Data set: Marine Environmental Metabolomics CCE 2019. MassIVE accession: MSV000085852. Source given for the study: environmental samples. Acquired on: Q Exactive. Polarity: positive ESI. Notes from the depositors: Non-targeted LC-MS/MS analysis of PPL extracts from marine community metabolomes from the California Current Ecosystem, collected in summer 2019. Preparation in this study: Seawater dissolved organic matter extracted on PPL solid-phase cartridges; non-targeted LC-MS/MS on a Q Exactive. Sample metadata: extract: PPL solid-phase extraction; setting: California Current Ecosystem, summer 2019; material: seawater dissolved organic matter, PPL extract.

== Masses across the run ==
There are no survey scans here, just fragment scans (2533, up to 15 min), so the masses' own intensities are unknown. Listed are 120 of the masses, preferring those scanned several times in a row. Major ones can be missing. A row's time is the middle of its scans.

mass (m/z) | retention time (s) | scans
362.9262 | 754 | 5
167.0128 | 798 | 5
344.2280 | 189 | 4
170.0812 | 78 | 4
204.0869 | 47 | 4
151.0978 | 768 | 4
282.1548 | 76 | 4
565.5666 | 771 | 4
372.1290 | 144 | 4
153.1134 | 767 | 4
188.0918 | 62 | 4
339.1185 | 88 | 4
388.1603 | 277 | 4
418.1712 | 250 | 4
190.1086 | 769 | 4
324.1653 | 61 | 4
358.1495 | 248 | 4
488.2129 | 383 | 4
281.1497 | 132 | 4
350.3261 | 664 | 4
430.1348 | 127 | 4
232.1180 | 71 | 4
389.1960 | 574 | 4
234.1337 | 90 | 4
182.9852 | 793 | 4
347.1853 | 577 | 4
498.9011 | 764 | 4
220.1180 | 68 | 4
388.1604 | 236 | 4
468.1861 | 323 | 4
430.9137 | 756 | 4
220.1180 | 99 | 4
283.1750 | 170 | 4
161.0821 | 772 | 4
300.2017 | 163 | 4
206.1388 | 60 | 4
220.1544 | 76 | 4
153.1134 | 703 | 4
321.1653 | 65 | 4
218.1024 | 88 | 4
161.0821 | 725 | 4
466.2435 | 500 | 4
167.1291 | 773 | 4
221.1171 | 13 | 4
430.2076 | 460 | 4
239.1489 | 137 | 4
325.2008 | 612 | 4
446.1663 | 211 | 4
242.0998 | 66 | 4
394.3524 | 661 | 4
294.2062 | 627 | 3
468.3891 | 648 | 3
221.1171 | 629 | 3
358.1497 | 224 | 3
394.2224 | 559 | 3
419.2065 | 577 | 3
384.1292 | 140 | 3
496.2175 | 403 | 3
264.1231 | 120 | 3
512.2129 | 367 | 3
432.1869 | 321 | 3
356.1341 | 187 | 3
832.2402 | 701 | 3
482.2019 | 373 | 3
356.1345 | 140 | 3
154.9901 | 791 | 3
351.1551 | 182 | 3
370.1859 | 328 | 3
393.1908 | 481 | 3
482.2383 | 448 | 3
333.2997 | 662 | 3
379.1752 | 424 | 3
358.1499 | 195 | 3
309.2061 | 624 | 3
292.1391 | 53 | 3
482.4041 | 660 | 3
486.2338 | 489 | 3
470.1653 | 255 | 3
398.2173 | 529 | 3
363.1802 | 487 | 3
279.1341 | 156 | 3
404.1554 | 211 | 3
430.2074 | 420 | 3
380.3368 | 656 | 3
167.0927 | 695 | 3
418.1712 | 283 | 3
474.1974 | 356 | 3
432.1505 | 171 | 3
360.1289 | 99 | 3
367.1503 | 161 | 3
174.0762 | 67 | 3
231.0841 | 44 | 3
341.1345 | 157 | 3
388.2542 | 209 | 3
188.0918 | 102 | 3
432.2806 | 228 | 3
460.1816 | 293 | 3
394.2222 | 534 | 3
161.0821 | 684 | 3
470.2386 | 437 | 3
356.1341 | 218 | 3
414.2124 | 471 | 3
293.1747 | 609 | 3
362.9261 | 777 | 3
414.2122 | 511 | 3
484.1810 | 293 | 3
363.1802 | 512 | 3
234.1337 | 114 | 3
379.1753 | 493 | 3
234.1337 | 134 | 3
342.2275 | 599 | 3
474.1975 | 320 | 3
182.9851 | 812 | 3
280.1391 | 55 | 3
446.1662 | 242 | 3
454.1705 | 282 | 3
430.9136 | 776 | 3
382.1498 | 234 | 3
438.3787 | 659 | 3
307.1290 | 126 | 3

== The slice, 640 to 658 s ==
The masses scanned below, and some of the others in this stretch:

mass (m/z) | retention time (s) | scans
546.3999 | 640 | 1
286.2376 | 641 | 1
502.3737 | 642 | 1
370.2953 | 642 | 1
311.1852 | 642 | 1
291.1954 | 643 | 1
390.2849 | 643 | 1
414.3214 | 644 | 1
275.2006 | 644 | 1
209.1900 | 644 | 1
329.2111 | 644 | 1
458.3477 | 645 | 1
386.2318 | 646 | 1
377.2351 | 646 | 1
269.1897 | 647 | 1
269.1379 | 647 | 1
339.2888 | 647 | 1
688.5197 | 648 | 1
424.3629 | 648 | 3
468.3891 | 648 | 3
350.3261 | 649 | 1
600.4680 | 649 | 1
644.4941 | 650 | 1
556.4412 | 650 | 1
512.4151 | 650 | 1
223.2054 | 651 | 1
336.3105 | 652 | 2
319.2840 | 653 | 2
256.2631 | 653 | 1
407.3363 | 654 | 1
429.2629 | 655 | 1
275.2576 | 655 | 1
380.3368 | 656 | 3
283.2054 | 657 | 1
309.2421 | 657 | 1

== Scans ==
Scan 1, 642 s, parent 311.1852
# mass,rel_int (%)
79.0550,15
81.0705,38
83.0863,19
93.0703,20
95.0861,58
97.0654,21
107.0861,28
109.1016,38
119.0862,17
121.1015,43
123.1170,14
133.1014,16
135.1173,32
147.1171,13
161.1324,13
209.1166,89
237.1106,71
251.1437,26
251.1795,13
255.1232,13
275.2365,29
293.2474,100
C17H27O5+; most likely C17H26O5 as [M+H]+. No structure assigned.
Fragment ions: m/z 255.1232 C13H19O5+ (loss of C4H8); m/z 161.1324 C12H17+; m/z 147.1171 C11H15+; m/z 135.1173 C10H15+; m/z 133.1014 C10H13+; m/z 123.1170 C9H15+; m/z 121.1015 C9H13+; m/z 119.0862 C9H11+; m/z 109.1016 C8H13+; m/z 107.0861 C8H11+; m/z 97.0654 C6H9O+; m/z 95.0861 C7H11+; m/z 93.0703 C7H9+; m/z 83.0863 C6H11+; m/z 81.0705 C6H9+; m/z 79.0550 C6H7+

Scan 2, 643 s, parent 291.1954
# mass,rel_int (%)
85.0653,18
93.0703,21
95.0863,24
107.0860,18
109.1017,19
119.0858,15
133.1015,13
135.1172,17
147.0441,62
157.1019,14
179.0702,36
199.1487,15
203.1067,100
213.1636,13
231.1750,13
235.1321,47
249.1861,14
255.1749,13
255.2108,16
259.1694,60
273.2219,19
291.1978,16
Tentatively COC(=O)C=Cc1cc(C(C)(C)C)c(O)c(C(C)(C)C)c1 or a related isomer (C18H26O3, [M+H]+).
Ranked candidates for C18H26O3 [M+H]+: COC(=O)C=Cc1cc(C(C)(C)C)c(O)c(C(C)(C)C)c1 (27%); COC(=O)C=Cc1cc(C(C)(C)C)cc(C(C)(C)C)c1O (3%); none of these (70%)
Fragment ions: m/z 291.1978 precursor; m/z 259.1694 C17H23O2+ (loss of CH4O); m/z 255.1749 C18H23O+ (loss of 2 H2O); m/z 249.1861 C16H25O2+ (loss of C2H2O); m/z 231.1750 C16H23O+ (loss of C2H4O2); m/z 203.1067 C13H15O2+ (loss of C5H12O); m/z 199.1487 C15H19+ (loss of C3H8O3); m/z 179.0702 C10H11O3+; m/z 157.1019 C12H13+; m/z 147.0441 C9H7O2+; m/z 135.1172 C10H15+; m/z 133.1015 C10H13+; m/z 119.0858 C9H11+; m/z 109.1017 C8H13+; m/z 107.0860 C8H11+; m/z 95.0863 C7H11+; m/z 93.0703 C7H9+; m/z 85.0653 C5H9O+

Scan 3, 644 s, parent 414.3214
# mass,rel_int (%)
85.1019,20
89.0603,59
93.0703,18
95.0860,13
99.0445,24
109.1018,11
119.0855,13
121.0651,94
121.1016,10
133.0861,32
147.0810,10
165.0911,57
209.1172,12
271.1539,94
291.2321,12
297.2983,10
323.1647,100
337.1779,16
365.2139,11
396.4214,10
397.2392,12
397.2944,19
C23H44NO5+; most likely C23H40O5 as [M+NH4]+. No structure assigned.
Ranked candidates for C23H40O5 [M+NH4]+: nonoxynol 4, CCCCCCCCCc1ccc(OCCOCCOCCOCCO)cc1 (30%); CCCCCCC(C)(C)c1ccc(OCCOCCOCCOCCO)cc1 (4%); none of these (66%)
Fragment ions: m/z 271.1539 C14H23O5+; m/z 209.1172 C12H17O3+; m/z 165.0911 C10H13O2+; m/z 147.0810 C10H11O+; m/z 121.1016 C9H13+; m/z 121.0651 C8H9O+; m/z 119.0855 C9H11+; m/z 109.1018 C8H13+; m/z 99.0445 C5H7O2+; m/z 95.0860 C7H11+; m/z 93.0703 C7H9+; m/z 85.1019 C6H13+

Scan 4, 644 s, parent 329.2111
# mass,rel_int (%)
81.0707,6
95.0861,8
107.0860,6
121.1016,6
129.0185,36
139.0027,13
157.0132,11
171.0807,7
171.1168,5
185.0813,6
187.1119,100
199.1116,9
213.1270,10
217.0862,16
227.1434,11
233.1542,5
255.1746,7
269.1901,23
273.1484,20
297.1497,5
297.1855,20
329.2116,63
C21H29O3+; most likely C21H28O3 as [M+H]+. No structure assigned.
Ranked candidates for C21H28O3 [M+H]+: methyl 7-oxodehydroabietate, COC(=O)C1(C)CCCC2(C)c3ccc(C(C)C)cc3C(=O)CC12 (27%); none of these (73%)
Fragment ions: m/z 329.2116 precursor; m/z 297.1855 C20H25O2+ (loss of CH4O); m/z 273.1484 C17H21O3+ (loss of C4H8); m/z 269.1901 C19H25O+ (loss of C2H4O2); m/z 255.1746 C18H23O+ (loss of C3H6O2); m/z 233.1542 C15H21O2+ (loss of C6H8O); m/z 227.1434 C16H19O+; m/z 217.0862 C13H13O3+; m/z 199.1116 C14H15O+; m/z 187.1119 C13H15O+; m/z 171.1168 C13H15+; m/z 171.0807 C12H11O+; m/z 121.1016 C9H13+; m/z 107.0860 C8H11+; m/z 95.0861 C7H11+; m/z 81.0707 C6H9+

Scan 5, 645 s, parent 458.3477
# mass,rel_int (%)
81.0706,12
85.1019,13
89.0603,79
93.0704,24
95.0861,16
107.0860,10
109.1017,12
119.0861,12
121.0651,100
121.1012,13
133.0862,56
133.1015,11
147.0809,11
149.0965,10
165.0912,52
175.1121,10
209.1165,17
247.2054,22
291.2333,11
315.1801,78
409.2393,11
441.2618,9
C25H48NO6+; most likely C25H44O6 as [M+NH4]+. No structure assigned. Likely class: Benzene and substituted derivatives.
Ranked candidates for C25H44O6 [M+NH4]+: CCCCCCC(C)(C)c1ccc(OCCOCCOCCOCCOCCO)cc1 (28%); CCCCCCCCCc1ccc(OCCOCCOCCOCCOCCO)cc1 (14%); none of these (58%)
Fragment ions: m/z 175.1121 C12H15O+; m/z 165.0912 C10H13O2+; m/z 149.0965 C10H13O+; m/z 147.0809 C10H11O+; m/z 133.1015 C10H13+; m/z 121.1012 C9H13+; m/z 121.0651 C8H9O+; m/z 119.0861 C9H11+; m/z 109.1017 C8H13+; m/z 107.0860 C8H11+; m/z 95.0861 C7H11+; m/z 93.0704 C7H9+; m/z 85.1019 C6H13+; m/z 81.0706 C6H9+

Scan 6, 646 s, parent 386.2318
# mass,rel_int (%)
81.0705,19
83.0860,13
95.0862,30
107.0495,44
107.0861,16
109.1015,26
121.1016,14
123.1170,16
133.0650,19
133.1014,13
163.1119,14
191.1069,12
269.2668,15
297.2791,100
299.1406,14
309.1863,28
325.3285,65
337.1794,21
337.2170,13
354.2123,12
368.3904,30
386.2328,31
C23H32NO4+; most likely C23H28O4 as [M+NH4]+. No structure assigned. A better scan would help confirm this.
Fragment ions: m/z 386.2328 precursor; m/z 309.1863 C21H25O2+ (loss of C2H7NO2); m/z 191.1069 C12H15O2+; m/z 163.1119 C11H15O+; m/z 133.1014 C10H13+; m/z 133.0650 C9H9O+; m/z 123.1170 C9H15+; m/z 121.1016 C9H13+; m/z 109.1015 C8H13+; m/z 107.0861 C8H11+; m/z 107.0495 C7H7O+; m/z 95.0862 C7H11+; m/z 83.0860 C6H11+; m/z 81.0705 C6H9+

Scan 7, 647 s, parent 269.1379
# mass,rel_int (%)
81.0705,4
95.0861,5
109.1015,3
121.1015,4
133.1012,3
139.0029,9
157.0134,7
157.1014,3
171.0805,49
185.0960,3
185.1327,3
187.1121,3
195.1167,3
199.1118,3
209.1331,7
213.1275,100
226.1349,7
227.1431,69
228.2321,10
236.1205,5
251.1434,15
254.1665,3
Ion formula C14H21O5+; adduct and structure open. This ion alone may not settle the call.

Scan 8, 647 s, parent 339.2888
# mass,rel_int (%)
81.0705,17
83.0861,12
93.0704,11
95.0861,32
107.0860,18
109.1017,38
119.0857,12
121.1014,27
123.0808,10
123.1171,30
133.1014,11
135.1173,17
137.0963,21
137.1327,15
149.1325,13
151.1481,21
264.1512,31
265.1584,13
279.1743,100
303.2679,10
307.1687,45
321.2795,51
Ion formula C21H39O3+; adduct and structure open.
Fragment ions: m/z 321.2795 C21H37O2+ (loss of H2O); m/z 151.1481 C11H19+; m/z 149.1325 C11H17+; m/z 137.1327 C10H17+; m/z 137.0963 C9H13O+; m/z 135.1173 C10H15+; m/z 133.1014 C10H13+; m/z 123.1171 C9H15+; m/z 123.0808 C8H11O+; m/z 121.1014 C9H13+; m/z 119.0857 C9H11+; m/z 109.1017 C8H13+; m/z 107.0860 C8H11+; m/z 95.0861 C7H11+; m/z 93.0704 C7H9+; m/z 83.0861 C6H11+; m/z 81.0705 C6H9+

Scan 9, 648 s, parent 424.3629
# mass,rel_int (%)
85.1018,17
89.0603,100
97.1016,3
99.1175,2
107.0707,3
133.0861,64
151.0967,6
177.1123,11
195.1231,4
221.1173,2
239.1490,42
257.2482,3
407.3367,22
Likely Laureth-5, CCCCCCCCCCCCOCCOCCOCCOCCOCCO or a close isomer (C22H46O6, [M+NH4]+).
Fragment ions: m/z 407.3367 C22H47O6+ (loss of NH3); m/z 239.1490 C10H23O6+; m/z 151.0967 C6H15O4+; m/z 85.1018 C6H13+

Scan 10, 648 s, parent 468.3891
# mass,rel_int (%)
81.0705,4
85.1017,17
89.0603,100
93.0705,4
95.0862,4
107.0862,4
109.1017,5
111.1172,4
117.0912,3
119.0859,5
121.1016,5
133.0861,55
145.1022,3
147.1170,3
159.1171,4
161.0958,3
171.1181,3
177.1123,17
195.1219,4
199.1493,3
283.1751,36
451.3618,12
C24H54NO7+; most likely C24H50O7 as [M+NH4]+. No structure assigned.
Ranked candidates for C24H50O7 [M+NH4]+: Hexaethylene glycol monododecyl ether, CCCCCCCCCCCCOCCOCCOCCOCCOCCOCCO (38%); CCCCCCCCCCC(C)OCCOCCOCCOCCOCCOCCO (in silico) (5%); none of these (57%)
Fragment ions: m/z 283.1751 C12H27O7+; m/z 121.1016 C9H13+; m/z 119.0859 C9H11+; m/z 109.1017 C8H13+; m/z 107.0862 C8H11+; m/z 95.0862 C7H11+; m/z 93.0705 C7H9+; m/z 85.1017 C6H13+; m/z 81.0705 C6H9+

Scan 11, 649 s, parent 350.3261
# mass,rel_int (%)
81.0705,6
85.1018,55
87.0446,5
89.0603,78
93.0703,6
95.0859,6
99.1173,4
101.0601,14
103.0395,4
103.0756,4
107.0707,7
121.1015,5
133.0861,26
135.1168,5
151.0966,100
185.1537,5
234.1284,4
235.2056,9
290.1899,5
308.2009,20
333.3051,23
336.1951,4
Tentatively 2-[2-(2-tridecoxyethoxy)ethoxy]ethanol, CCCCCCCCCCCCCOCCOCCOCCO or a related isomer (C19H40O4, [M+NH4]+).
Fragment ions: m/z 185.1537 C11H21O2+; m/z 151.0966 C6H15O4+; m/z 135.1168 C10H15+; m/z 121.1015 C9H13+; m/z 107.0707 C4H11O3+; m/z 103.0756 C5H11O2+; m/z 103.0395 C4H7O3+; m/z 101.0601 C5H9O2+; m/z 95.0859 C7H11+; m/z 93.0703 C7H9+; m/z 87.0446 C4H7O2+; m/z 85.1018 C6H13+; m/z 81.0705 C6H9+

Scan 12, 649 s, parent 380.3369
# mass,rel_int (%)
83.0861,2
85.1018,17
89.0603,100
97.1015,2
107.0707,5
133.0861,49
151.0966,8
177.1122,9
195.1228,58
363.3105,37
Likely 3,6,9,12-Tetraoxatetracosan-1-ol, CCCCCCCCCCCCOCCOCCOCCOCCO or a close isomer (C20H42O5, [M+NH4]+).
Fragment ions: m/z 363.3105 C20H43O5+ (loss of NH3); m/z 195.1228 C8H19O5+; m/z 151.0966 C6H15O4+; m/z 107.0707 C4H11O3+; m/z 85.1018 C6H13+

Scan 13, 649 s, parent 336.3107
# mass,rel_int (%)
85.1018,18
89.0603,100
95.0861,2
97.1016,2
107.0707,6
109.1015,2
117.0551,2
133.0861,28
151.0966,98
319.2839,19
Likely Triethylene Glycol Monododecyl Ether, CCCCCCCCCCCCOCCOCCOCCO or a close isomer (C18H38O4, [M+NH4]+).
Fragment ions: m/z 151.0966 C6H15O4+; m/z 107.0707 C4H11O3+; m/z 85.1018 C6H13+

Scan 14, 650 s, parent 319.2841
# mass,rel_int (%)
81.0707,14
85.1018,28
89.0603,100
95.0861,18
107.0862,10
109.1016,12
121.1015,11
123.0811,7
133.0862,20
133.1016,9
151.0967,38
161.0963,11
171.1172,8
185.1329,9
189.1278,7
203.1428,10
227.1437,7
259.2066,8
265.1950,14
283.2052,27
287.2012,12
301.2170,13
Appears at about the same time as scan 13, and the two masses fit one molecule, C18H38O4, as [M+NH4]+ there and [M+H]+ here. Tentatively Triethylene Glycol Monododecyl Ether, CCCCCCCCCCCCOCCOCCOCCO or a related isomer (C18H38O4, [M+H]+). A better scan would help confirm this.
Fragment ions: m/z 151.0967 C6H15O4+; m/z 133.1016 C10H13+; m/z 123.0811 C8H11O+; m/z 121.1015 C9H13+; m/z 109.1016 C8H13+; m/z 107.0862 C8H11+; m/z 95.0861 C7H11+; m/z 85.1018 C6H13+; m/z 81.0707 C6H9+

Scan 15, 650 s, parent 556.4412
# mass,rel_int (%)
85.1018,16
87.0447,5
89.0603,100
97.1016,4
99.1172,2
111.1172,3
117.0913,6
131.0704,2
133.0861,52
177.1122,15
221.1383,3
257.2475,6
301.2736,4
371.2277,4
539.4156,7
Tentatively Octaethylene glycol monododecyl ether, CCCCCCCCCCCCOCCOCCOCCOCCOCCOCCOCCOCCO or a related isomer (C28H58O9, [M+NH4]+). Likely class: Organooxygen compounds.
Ranked candidates for C28H58O9 [M+NH4]+: Octaethylene glycol monododecyl ether, CCCCCCCCCCCCOCCOCCOCCOCCOCCOCCOCCOCCO (35%); none of these (65%)
Fragment ions: m/z 539.4156 C28H59O9+ (loss of NH3); m/z 371.2277 C16H35O9+; m/z 257.2475 C16H33O2+; m/z 177.1122 C8H17O4+; m/z 133.0861 C6H13O3+; m/z 117.0913 C6H13O2+; m/z 97.1016 C7H13+; m/z 89.0603 C4H9O2+; m/z 87.0447 C4H7O2+; m/z 85.1018 C6H13+

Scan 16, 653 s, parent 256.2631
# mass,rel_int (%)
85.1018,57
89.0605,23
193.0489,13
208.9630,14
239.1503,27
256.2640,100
Ion formula C16H34NO+; adduct and structure open.

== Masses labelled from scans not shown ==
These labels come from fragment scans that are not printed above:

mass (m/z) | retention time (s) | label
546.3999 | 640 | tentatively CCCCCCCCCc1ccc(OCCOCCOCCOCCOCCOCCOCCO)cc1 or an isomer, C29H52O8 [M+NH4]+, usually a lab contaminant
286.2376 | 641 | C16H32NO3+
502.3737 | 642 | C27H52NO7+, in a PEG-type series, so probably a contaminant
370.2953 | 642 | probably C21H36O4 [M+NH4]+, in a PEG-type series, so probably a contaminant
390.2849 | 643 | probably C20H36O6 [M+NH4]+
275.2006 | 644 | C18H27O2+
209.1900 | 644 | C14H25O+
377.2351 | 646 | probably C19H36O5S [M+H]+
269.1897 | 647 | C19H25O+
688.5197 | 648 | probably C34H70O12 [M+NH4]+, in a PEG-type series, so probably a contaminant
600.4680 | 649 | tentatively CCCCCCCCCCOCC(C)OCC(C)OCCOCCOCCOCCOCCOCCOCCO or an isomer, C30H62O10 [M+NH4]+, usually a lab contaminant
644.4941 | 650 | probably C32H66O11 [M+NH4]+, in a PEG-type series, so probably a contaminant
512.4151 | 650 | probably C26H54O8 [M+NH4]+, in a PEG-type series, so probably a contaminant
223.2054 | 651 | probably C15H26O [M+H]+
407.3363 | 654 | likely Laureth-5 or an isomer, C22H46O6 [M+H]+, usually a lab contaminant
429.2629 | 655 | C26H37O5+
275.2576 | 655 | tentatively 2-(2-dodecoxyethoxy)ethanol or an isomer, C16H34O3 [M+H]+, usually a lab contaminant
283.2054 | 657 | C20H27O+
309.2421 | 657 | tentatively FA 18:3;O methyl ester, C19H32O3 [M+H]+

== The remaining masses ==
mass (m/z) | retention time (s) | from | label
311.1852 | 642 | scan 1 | probably C17H26O5 [M+H]+
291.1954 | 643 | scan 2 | tentatively COC(=O)C=Cc1cc(C(C)(C)C)c(O)c(C(C)(C)C)c1 or an isomer, C18H26O3 [M+H]+, usually a lab contaminant
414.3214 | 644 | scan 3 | probably C23H40O5 [M+NH4]+, in a PEG-type series, so probably a contaminant
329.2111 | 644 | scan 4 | probably C21H28O3 [M+H]+
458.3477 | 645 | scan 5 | probably C25H44O6 [M+NH4]+, in a PEG-type series, so probably a contaminant
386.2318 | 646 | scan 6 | probably C23H28O4 [M+NH4]+
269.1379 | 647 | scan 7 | probably C14H21O5+
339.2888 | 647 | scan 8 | C21H39O3+
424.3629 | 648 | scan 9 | likely Laureth-5 or an isomer, C22H46O6 [M+NH4]+, usually a lab contaminant
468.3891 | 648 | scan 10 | probably C24H50O7 [M+NH4]+, in a PEG-type series, so probably a contaminant
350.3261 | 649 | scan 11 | tentatively 2-[2-(2-tridecoxyethoxy)ethoxy]ethanol or an isomer, C19H40O4 [M+NH4]+, usually a lab contaminant
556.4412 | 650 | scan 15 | tentatively Octaethylene glycol monododecyl ether or an isomer, C28H58O9 [M+NH4]+, usually a lab contaminant
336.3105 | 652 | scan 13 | likely Triethylene Glycol Monododecyl Ether or an isomer, C18H38O4 [M+NH4]+, usually a lab contaminant
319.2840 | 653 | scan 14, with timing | probably [M+H]+ of the molecule that gives 336.3105 (likely Triethylene Glycol Monododecyl Ether or an isomer), usually a lab contaminant
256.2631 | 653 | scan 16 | probably C16H34NO+
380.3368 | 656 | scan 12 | likely 3,6,9,12-Tetraoxatetracosan-1-ol or an isomer, C20H42O5 [M+NH4]+, usually a lab contaminant

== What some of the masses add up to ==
- At 652 s, 2 masses probably come from one molecule, likely Triethylene Glycol Monododecyl Ether or an isomer (C18H38O4), usually a lab contaminant: 336.3105 [M+NH4]+ and 319.2840 [M+H]+.